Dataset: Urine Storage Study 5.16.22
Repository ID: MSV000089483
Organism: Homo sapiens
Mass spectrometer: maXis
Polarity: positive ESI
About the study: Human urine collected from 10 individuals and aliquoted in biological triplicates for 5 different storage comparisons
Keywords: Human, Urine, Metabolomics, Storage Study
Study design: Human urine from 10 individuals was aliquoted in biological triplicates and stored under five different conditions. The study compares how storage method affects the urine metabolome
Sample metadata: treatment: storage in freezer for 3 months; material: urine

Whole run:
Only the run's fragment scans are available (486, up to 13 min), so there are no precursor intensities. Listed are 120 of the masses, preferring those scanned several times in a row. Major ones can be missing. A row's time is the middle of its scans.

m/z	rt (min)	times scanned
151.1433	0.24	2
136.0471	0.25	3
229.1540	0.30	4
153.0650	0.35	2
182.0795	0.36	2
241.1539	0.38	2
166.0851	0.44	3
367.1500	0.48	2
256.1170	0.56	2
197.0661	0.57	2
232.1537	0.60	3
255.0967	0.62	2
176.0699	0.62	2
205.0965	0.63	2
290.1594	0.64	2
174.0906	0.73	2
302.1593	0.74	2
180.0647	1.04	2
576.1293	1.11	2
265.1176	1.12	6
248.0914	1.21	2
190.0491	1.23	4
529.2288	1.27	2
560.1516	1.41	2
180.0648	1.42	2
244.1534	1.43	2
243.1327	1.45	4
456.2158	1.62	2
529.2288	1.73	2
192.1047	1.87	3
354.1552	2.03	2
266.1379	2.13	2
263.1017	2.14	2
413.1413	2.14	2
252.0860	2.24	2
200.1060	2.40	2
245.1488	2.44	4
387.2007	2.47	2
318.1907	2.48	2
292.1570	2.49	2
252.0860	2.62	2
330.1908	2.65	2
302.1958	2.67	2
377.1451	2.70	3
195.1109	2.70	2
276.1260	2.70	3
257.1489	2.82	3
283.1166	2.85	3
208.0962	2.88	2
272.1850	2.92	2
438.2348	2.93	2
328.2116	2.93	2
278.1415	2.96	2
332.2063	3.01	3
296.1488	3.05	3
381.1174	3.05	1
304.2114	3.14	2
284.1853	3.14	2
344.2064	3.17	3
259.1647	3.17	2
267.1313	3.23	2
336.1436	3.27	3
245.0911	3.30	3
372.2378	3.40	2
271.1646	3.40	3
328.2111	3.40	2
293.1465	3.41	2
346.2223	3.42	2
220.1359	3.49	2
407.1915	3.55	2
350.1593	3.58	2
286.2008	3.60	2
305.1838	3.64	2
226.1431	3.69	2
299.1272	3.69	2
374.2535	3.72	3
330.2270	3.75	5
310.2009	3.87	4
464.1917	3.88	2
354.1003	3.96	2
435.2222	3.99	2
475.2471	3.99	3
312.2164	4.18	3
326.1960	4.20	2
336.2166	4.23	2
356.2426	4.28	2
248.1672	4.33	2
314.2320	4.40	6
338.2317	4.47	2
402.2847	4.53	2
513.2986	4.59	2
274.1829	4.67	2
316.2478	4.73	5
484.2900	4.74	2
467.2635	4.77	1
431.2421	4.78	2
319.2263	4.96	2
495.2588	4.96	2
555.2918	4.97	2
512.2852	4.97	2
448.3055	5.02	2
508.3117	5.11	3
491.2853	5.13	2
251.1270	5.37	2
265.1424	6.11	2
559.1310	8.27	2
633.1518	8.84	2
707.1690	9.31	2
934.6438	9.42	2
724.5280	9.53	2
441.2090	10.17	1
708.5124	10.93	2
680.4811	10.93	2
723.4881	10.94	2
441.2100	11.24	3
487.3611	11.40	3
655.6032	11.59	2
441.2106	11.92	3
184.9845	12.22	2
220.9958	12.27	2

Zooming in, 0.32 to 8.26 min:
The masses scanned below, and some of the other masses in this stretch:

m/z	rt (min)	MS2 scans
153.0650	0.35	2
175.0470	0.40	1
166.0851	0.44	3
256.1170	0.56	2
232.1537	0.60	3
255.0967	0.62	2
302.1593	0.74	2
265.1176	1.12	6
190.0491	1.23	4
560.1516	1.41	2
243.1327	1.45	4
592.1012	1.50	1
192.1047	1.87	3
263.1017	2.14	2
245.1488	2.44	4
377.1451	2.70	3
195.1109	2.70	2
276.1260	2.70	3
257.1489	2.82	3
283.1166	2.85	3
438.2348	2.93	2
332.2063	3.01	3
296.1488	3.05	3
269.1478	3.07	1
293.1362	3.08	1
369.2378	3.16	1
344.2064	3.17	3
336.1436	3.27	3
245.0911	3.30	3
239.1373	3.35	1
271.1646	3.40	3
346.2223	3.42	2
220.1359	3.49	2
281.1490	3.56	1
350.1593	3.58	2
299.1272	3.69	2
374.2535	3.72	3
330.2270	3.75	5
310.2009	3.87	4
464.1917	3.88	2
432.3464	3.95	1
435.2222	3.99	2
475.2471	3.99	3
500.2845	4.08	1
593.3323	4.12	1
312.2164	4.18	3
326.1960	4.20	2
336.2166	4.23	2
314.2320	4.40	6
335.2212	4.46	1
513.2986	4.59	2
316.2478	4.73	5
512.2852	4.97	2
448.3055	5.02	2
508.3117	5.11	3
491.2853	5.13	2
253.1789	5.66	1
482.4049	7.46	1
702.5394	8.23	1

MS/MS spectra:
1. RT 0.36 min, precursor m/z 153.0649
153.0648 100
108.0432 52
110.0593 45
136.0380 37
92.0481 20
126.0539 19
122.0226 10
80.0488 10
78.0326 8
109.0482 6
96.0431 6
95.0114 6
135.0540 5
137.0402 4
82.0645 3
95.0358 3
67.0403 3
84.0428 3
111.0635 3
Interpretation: Tentative: N1-Methyl-2-pyridone-5-carboxamide (C7H8N2O2, [M+H]+), c1cc(=O)n(C)cc1C(=N)O, or a close isomer. Belongs to Organoheterocyclic compounds / Pyridines and derivatives.
Fragment ions: 153.0648 = precursor; 136.0380 = C7H6NO2+ (loss of NH3); 135.0540 = C7H7N2O+ (loss of H2O); 122.0226 = C6H4NO2+ (loss of CH5N); 110.0593 = C6H8NO+ (loss of HNCO); 108.0432 = C6H6NO+ (loss of CH3NO); 92.0481 = C6H6N+ (loss of CH3NO2); 84.0428 = C4H6NO+ (loss of C3H3NO); 82.0645 = C5H8N+ (loss of C2HNO2); 80.0488 = C5H6N+ (loss of C2H3NO2); 78.0326 = C5H4N+ (loss of C2H5NO2)

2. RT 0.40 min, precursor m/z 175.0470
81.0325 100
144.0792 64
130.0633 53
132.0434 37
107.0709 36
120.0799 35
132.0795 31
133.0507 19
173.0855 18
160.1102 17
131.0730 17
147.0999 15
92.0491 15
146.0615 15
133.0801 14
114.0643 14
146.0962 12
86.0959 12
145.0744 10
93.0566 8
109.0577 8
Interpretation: Appears at about the same time as scan 1, and the two masses fit one molecule, C7H8N2O2, as [M+H]+ there and [M+Na]+ here. The ion is then C7H8N2NaO2+.

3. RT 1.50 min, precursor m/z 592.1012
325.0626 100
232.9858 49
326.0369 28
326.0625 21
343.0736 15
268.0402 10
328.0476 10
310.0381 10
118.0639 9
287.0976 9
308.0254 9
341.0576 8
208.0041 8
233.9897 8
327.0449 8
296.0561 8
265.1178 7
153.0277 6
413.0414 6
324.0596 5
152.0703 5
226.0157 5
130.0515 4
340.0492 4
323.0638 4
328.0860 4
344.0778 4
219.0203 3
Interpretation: Fragments with one fitting formula: 153.0277 C6H5N2O3+, 152.0703 C8H10NO2+, 118.0639 C8H8N+.

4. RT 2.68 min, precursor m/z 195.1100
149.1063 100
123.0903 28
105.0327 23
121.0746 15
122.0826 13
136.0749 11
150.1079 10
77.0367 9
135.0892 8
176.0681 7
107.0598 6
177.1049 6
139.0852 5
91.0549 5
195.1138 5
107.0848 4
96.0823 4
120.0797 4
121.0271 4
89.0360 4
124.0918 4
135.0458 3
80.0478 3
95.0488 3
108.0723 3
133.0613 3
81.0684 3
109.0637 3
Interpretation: Likely formula C10H14N2O2 ([M+H]+, ion C10H15N2O2+). (p = 0.86).
Fragment ions: 149.1063 = C9H13N2+ (loss of CH2O2); 139.0852 = C7H11N2O+ (loss of C3H4O); 136.0749 = C8H10NO+ (loss of C2H5NO); 123.0903 = C7H11N2+ (loss of C3H4O2); 122.0826 = C7H10N2+•; 121.0746 = C7H9N2+ (loss of C3H6O2); 107.0848 = C8H11+ (loss of C2H4N2O2); 107.0598 = C6H7N2+ (loss of C4H8O2); 105.0327 = C7H5O+ (loss of C3H10N2O)

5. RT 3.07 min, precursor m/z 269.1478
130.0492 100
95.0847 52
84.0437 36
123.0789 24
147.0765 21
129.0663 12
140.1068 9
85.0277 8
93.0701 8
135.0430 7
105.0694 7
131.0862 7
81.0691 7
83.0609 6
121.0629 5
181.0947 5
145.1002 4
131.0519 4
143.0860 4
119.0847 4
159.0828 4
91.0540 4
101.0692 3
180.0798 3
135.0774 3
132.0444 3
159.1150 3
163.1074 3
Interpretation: Level 3: related to FA 9:2 amide of glutamine, with -CH2 (-14.0157 Da). (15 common, 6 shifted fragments) Formula C13H20N2O4, [M+H]+. The formula is firmer than the structure.
Fragment ions: 145.1002 = C11H13+ (loss of C2H8N2O4); 140.1068 = C8H14NO+ (loss of C5H7NO3); 130.0492 = C5H8NO3+ (loss of C8H13NO); 123.0789 = C8H11O+ (loss of C5H10N2O3); 119.0847 = C9H11+ (loss of C4H10N2O4); 105.0694 = C8H9+ (loss of C5H12N2O4); 101.0692 = C4H9N2O+ (loss of C9H12O3); 95.0847 = C7H11+ (loss of C6H10N2O4); 93.0701 = C7H9+ (loss of C6H12N2O4); 91.0540 = C7H7+ (loss of C6H14N2O4); 85.0277 = C4H5O2+ (loss of C9H16N2O2); 84.0437 = C4H6NO+ (loss of C9H15NO3); 81.0691 = C6H9+ (loss of C7H12N2O4)

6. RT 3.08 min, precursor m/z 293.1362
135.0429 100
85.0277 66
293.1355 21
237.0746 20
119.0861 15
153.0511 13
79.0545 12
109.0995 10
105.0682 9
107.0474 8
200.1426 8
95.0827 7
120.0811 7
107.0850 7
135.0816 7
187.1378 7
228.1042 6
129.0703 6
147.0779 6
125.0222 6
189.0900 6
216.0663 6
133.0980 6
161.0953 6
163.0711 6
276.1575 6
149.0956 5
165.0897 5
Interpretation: Fragments with one fitting formula: 149.0956 C10H13O+, 109.0995 C8H13+, 107.0850 C8H11+, 105.0682 C8H9+, 85.0277 C4H5O2+, 79.0545 C6H7+.

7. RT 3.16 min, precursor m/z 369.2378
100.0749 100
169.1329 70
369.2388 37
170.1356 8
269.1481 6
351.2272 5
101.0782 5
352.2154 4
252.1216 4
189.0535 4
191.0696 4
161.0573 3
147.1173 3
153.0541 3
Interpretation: Best ion formula, uncertain: C19H33N2O5+. (p = 0.90).
Fragment ions: 369.2388 = precursor; 269.1481 = C13H21N2O4+ (loss of C6H12O); 252.1216 = C13H18NO4+ (loss of C6H15NO); 189.0535 = C11H9O3+; 169.1329 = C9H17N2O+; 100.0749 = C5H10NO+

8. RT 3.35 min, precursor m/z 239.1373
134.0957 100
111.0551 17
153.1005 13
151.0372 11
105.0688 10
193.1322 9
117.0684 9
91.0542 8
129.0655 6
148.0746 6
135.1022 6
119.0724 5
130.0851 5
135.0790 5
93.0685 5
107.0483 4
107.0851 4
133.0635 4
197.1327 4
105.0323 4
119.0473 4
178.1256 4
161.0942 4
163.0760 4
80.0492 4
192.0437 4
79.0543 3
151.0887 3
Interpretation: Ion formula C12H19N2O3+; adduct and structure open. (p = 0.98).
Fragment ions: 193.1322 = C11H17N2O+ (loss of CH2O2); 153.1005 = C8H13N2O+ (loss of C4H6O2); 151.0372 = C8H7O3+ (loss of C4H12N2); 148.0746 = C9H10NO+ (loss of C3H9NO2); 135.0790 = C9H11O+ (loss of C3H8N2O2); 134.0957 = C9H12N+ (loss of C3H7NO3); 133.0635 = C9H9O+ (loss of C3H10N2O2); 130.0851 = C6H12NO2+ (loss of C6H7NO); 129.0655 = C5H9N2O2+ (loss of C7H10O); 119.0473 = C8H7O+ (loss of C4H12N2O2); 117.0684 = C9H9+ (loss of C3H10N2O3); 111.0551 = C5H7N2O+ (loss of C7H12O2); 107.0851 = C8H11+ (loss of C4H8N2O3); 107.0483 = C7H7O+ (loss of C5H12N2O2); 105.0688 = C8H9+ (loss of C4H10N2O3); 105.0323 = C7H5O+ (loss of C5H14N2O2); 93.0685 = C7H9+ (loss of C5H10N2O3); 91.0542 = C7H7+ (loss of C5H12N2O3)

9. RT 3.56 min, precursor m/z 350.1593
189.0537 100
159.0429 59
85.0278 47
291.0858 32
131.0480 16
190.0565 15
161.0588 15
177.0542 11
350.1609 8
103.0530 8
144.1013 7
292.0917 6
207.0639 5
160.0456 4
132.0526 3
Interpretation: Ion formula C18H24NO6+; adduct and structure open. (p = 0.92).
Fragment ions: 350.1609 = precursor; 207.0639 = C11H11O4+ (loss of C7H13NO2); 189.0537 = C11H9O3+ (loss of C7H15NO3); 177.0542 = C10H9O3+ (loss of C8H15NO3); 161.0588 = C10H9O2+ (loss of C8H15NO4); 159.0429 = C10H7O2+ (loss of C8H17NO4); 144.1013 = C7H14NO2+; 131.0480 = C9H7O+; 103.0530 = C8H7+; 85.0278 = C4H5O2+

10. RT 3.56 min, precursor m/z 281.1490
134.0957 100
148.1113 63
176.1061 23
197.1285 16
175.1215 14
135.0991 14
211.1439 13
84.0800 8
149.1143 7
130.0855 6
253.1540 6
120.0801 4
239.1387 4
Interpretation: Ion formula C14H21N2O4+; adduct and structure open. (p = 0.98). Likely class: Carboxylic acids and derivatives.
Structure candidates for C14H20N2O4 [M+H]+, most likely first: 0.14 CC(=O)NC(CCCCn1c(C)ccc1C=O)C(=O)O (in silico); 0.09 CC(=O)NC1C=CC(CCC(NC(C)=O)C(=O)O)C=C1; 0.04 CC(=O)NC(CCCCn1cccc1C(C)=O)C(=O)O (in silico); 0.73 other
Fragment ions: 253.1540 = C13H21N2O3+ (loss of CO); 176.1061 = C11H14NO+ (loss of C3H7NO3); 175.1215 = C11H15N2+ (loss of C3H6O4); 148.1113 = C10H14N+ (loss of C4H7NO4); 134.0957 = C9H12N+ (loss of C5H9NO4); 130.0855 = C6H12NO2+ (loss of C8H9NO2); 120.0801 = C8H10N+ (loss of C6H11NO4); 84.0800 = C5H10N+ (loss of C9H11NO4)

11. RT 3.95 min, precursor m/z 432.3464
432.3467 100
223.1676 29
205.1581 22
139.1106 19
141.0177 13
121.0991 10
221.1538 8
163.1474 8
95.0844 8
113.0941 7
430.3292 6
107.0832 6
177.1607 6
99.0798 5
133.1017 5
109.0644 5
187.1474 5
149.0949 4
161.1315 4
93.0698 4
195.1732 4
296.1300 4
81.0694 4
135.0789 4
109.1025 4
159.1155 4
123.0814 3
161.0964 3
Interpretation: Ion formula C27H46NO3+; adduct and structure open. (p = 0.91).
Fragment ions: 432.3467 = precursor; 223.1676 = C14H23O2+; 205.1581 = C14H21O+; 195.1732 = C13H23O+; 187.1474 = C14H19+; 163.1474 = C12H19+; 161.1315 = C12H17+; 159.1155 = C12H15+; 149.0949 = C10H13O+; 139.1106 = C9H15O+; 135.0789 = C9H11O+; 109.0644 = C7H9O+; 99.0798 = C6H11O+; 95.0844 = C7H11+; 93.0698 = C7H9+; 81.0694 = C6H9+

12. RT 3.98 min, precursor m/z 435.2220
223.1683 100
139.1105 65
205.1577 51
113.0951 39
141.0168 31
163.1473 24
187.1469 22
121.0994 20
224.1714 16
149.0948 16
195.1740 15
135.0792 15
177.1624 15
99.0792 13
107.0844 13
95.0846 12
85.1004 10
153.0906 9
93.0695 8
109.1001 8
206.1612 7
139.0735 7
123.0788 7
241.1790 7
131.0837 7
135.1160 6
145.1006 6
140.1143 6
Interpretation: Likely formula C20H34O10 ([M+H]+, ion C20H35O10+). (p = 0.91). Likely class: Fatty Acyls.
Fragment ions: 241.1790 = C14H25O3+ (loss of C6H10O7); 223.1683 = C14H23O2+; 205.1577 = C14H21O+; 187.1469 = C14H19+; 177.1624 = C13H21+; 163.1473 = C12H19+; 153.0906 = C9H13O2+; 149.0948 = C10H13O+; 145.1006 = C11H13+; 141.0168 = C6H5O4+; 139.1105 = C9H15O+; 139.0735 = C8H11O2+; 135.1160 = C10H15+; 135.0792 = C9H11O+; 131.0837 = C10H11+; 123.0788 = C8H11O+; 121.0994 = C9H13+; 113.0951 = C7H13O+; 109.1001 = C8H13+; 107.0844 = C8H11+; 99.0792 = C6H11O+; 95.0846 = C7H11+; 93.0695 = C7H9+; 85.1004 = C6H13+

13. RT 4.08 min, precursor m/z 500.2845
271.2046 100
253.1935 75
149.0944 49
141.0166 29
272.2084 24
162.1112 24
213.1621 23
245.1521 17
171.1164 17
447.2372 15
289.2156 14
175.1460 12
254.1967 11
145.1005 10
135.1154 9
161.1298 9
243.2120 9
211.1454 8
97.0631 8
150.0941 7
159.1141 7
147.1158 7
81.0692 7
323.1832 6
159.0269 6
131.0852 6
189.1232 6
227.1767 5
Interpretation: Ion formula C25H42NO9+; adduct and structure open. (p = 0.98). Likely class: Steroids and steroid derivatives.
Fragment ions: 323.1832 = C18H27O5+ (loss of C7H15NO4); 289.2156 = C19H29O2+; 271.2046 = C19H27O+; 253.1935 = C19H25+; 245.1521 = C16H21O2+; 227.1767 = C17H23+; 213.1621 = C16H21+; 211.1454 = C16H19+; 175.1460 = C13H19+; 171.1164 = C13H15+; 162.1112 = C7H16NO3+; 159.0269 = C6H7O5+; 149.0944 = C10H13O+; 147.1158 = C11H15+; 145.1005 = C11H13+; 141.0166 = C6H5O4+; 135.1154 = C10H15+; 131.0852 = C10H11+; 97.0631 = C6H9O+; 81.0692 = C6H9+

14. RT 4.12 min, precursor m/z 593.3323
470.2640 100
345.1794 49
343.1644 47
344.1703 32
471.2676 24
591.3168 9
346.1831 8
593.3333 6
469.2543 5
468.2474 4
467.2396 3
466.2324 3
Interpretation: Likely formula C33H44N4O6 ([M+H]+, ion C33H45N4O6+). (p = 0.99). Likely class: Tetrapyrroles and derivatives.
Structure candidates for C33H44N4O6 [M+H]+, most likely first: 0.49 Urobilinogen, CCC1=C(C)C(Cc2[nH]c(Cc3[nH]c(CC4NC(=O)C(C)=C4CC)c(C)c3CCC(=O)O)c(CCC(=O)O)c2C)NC1=O; 0.03 CCC1=C(C)C(Cc2[nH]c(Cc3[nH]c(CC4NC(=O)C(CC)=C4C)c(C)c3CCC(=O)O)c(CCC(=O)O)c2C)NC1=O; 0.03 CCC=C(C)C(Cc1[nH]c(C=C2N=C(CC3NC(=O)C(C)=C3CC)C(C)=C2CCC(=O)O)c(CCC(=O)O)c1C)NC=O; 0.45 other
Fragment ions: 593.3333 = precursor; 470.2640 = C31H36NO3+ (loss of C2H9N3O3); 469.2543 = C28H37O6+ (loss of C5H8N4); 345.1794 = C19H25N2O4+; 344.1703 = C19H24N2O4+•

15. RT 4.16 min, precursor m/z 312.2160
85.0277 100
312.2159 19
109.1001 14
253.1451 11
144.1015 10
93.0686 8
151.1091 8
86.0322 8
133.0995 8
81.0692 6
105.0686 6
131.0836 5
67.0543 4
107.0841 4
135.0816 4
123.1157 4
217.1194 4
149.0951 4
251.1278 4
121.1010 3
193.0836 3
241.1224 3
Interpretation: Ion formula C17H30NO4+; adduct and structure open. (p = 1.00). Likely class: Fatty Acyls.
Fragment ions: 312.2159 = precursor; 144.1015 = C7H14NO2+ (loss of C10H16O2); 133.0995 = C10H13+ (loss of C7H17NO4); 131.0836 = C10H11+; 109.1001 = C8H13+; 107.0841 = C8H11+; 105.0686 = C8H9+; 93.0686 = C7H9+; 85.0277 = C4H5O2+; 81.0692 = C6H9+; 67.0543 = C5H7+

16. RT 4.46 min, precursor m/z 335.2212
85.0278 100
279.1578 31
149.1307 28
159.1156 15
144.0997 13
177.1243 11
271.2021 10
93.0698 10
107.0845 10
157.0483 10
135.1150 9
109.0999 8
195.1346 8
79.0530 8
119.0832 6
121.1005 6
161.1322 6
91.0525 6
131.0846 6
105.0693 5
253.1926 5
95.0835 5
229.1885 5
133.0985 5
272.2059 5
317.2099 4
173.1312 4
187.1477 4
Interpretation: Ion formula C20H31O4+; adduct and structure open. (p = 1.00).
Fragment ions: 317.2099 = C20H29O3+ (loss of H2O); 279.1578 = C16H23O4+ (loss of C4H8); 271.2021 = C19H27O+ (loss of CH2O2 + H2O); 253.1926 = C19H25+; 187.1477 = C14H19+ (loss of C6H12O4); 173.1312 = C13H17+ (loss of C7H14O4); 159.1156 = C12H15+ (loss of C8H16O4); 157.0483 = C7H9O4+ (loss of C13H22); 149.1307 = C11H17+ (loss of C9H14O4); 135.1150 = C10H15+; 131.0846 = C10H11+; 121.1005 = C9H13+; 109.0999 = C8H13+; 107.0845 = C8H11+; 105.0693 = C8H9+; 93.0698 = C7H9+; 85.0278 = C4H5O2+; 79.0530 = C6H7+

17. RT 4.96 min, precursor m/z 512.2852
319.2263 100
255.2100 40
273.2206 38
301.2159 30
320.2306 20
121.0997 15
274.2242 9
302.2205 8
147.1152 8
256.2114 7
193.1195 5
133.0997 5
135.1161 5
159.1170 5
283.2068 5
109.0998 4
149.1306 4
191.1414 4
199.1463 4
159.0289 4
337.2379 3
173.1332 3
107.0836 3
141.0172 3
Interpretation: Ion formula C26H42NO9+; adduct and structure open. (p = 0.91).
Fragment ions: 319.2263 = C23H29N+•; 273.2206 = C19H29O+; 255.2100 = C19H27+; 149.1306 = C11H17+; 147.1152 = C11H15+; 135.1161 = C10H15+; 133.0997 = C10H13+; 121.0997 = C9H13+; 109.0998 = C8H13+

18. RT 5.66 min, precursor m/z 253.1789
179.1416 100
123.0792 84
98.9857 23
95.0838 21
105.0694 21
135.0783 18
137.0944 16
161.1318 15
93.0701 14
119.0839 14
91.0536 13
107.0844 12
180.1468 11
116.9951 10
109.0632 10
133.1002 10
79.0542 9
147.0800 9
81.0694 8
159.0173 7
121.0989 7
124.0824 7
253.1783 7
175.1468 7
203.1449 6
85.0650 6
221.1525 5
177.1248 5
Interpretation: Likely formula C15H24O3 ([M+H]+, ion C15H25O3+). (p = 0.93).
Structure candidates for C15H24O3 [M+H]+, most likely first: 0.28 methyl 3-(3,4-dimethyl-5-pentylfuran-2-yl)propanoate, CCCCCc1oc(CCC(=O)OC)c(C)c1C; 0.07 methyl 2-(2-heptylidene-3-oxocyclopentyl)acetate, CCCCCCC=C1C(=O)CCC1CC(=O)OC; 0.04 methyl 7-(2-ethyl-5-oxocyclopenten-1-yl)heptanoate, CCC1=C(CCCCCCC(=O)OC)C(=O)CC1; 0.04 CCC=CCC1C(=O)CCC1CCCC(=O)OC; 0.57 other
Fragment ions: 253.1783 = precursor; 221.1525 = C14H21O2+ (loss of CH4O); 179.1416 = C12H19O+ (loss of C3H6O2); 175.1468 = C13H19+ (loss of C2H6O3); 161.1318 = C12H17+ (loss of C3H8O3); 137.0944 = C9H13O+ (loss of C6H12O2); 133.1002 = C10H13+ (loss of C5H12O3); 123.0792 = C8H11O+ (loss of C7H14O2); 119.0839 = C9H11+ (loss of C6H14O3); 109.0632 = C7H9O+ (loss of C8H16O2); 107.0844 = C8H11+ (loss of C7H14O3); 105.0694 = C8H9+ (loss of C7H16O3); 93.0701 = C7H9+ (loss of C8H16O3); 91.0536 = C7H7+ (loss of C8H18O3); 85.0650 = C5H9O+ (loss of C10H16O2); 81.0694 = C6H9+ (loss of C9H16O3); 79.0542 = C6H7+ (loss of C9H18O3)

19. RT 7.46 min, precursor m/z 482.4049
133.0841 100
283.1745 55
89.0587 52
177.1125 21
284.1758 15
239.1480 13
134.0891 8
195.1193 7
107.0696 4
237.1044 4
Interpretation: Ion formula C25H56NO7+; adduct and structure open. (p = 0.96). Likely class: Organooxygen compounds.
Fragment ions: 283.1745 = C12H27O7+ (loss of C13H29N); 239.1480 = C10H23O6+; 107.0696 = C4H11O3+

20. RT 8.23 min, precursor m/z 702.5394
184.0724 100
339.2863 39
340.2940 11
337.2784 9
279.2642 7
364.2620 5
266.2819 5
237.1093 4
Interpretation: Ion formula C39H77NO7P+; adduct and structure open. (p = 0.96). Likely class: Glycerophospholipids.
Fragment ions: 364.2620 = C25H34NO+; 339.2863 = C21H39O3+; 266.2819 = C18H36N+; 237.1093 = C13H17O4+; 184.0724 = C5H15NO4P+

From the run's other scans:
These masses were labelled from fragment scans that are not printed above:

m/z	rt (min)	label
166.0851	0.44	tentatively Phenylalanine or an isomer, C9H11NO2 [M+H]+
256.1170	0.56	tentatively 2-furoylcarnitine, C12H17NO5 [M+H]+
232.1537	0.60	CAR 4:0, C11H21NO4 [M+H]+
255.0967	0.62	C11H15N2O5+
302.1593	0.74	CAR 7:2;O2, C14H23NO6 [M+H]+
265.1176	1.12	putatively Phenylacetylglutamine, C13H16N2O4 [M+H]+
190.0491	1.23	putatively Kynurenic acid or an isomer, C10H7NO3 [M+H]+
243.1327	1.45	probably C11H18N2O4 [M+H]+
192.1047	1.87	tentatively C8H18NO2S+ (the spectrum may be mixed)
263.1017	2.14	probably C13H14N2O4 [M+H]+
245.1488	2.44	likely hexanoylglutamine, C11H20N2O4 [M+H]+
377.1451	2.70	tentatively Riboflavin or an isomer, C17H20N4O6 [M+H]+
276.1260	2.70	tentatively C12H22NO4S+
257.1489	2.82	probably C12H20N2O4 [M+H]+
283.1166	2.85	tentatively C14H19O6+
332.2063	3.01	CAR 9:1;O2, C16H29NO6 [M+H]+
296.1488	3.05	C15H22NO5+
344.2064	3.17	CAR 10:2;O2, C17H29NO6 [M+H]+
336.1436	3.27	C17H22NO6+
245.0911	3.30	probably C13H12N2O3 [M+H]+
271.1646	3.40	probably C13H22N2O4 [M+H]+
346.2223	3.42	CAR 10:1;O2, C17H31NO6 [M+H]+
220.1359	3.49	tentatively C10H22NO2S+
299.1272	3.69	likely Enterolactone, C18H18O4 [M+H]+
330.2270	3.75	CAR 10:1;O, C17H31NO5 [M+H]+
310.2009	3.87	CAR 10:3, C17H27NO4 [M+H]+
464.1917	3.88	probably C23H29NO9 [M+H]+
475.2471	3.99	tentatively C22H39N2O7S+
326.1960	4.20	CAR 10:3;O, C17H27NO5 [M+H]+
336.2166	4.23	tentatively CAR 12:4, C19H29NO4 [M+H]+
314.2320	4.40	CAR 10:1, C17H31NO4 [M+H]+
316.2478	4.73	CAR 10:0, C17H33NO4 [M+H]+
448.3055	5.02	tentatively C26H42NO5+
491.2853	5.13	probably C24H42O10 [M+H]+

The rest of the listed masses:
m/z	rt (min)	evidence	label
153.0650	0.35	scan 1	tentatively N1-Methyl-2-pyridone-5-carboxamide or an isomer, C7H8N2O2 [M+H]+
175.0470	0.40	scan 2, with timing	probably [M+Na]+ of the molecule that gives 153.0650 (tentatively N1-Methyl-2-pyridone-5-carboxamide or an isomer)
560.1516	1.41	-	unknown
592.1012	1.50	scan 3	unknown
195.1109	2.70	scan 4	probably C10H14N2O2 [M+H]+
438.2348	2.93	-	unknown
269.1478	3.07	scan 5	probably C13H20N2O4 [M+H]+
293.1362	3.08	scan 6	unknown
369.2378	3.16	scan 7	tentatively C19H33N2O5+
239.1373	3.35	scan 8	C12H19N2O3+
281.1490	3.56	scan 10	C14H21N2O4+
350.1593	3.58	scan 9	C18H24NO6+
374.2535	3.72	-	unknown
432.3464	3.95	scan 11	C27H46NO3+
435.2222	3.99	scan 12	probably C20H34O10 [M+H]+
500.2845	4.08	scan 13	C25H42NO9+
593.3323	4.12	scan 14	probably C33H44N4O6 [M+H]+
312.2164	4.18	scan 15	C17H30NO4+
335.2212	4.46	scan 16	C20H31O4+
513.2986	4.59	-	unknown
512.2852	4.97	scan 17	C26H42NO9+
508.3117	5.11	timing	probably [M+NH4]+ of the molecule that gives 491.2853 (C24H42O10)
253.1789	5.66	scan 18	probably C15H24O3 [M+H]+
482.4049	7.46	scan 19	C25H56NO7+
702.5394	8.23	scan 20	C39H77NO7P+

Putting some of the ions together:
- At 0.35 min, 2 masses probably come from one molecule, tentatively N1-Methyl-2-pyridone-5-carboxamide or an isomer (C7H8N2O2): 153.0650 [M+H]+ and 175.0470 [M+Na]+.
- At 5.13 min, 2 masses probably come from one molecule, C24H42O10: 491.2853 [M+H]+ and 508.3117 [M+NH4]+.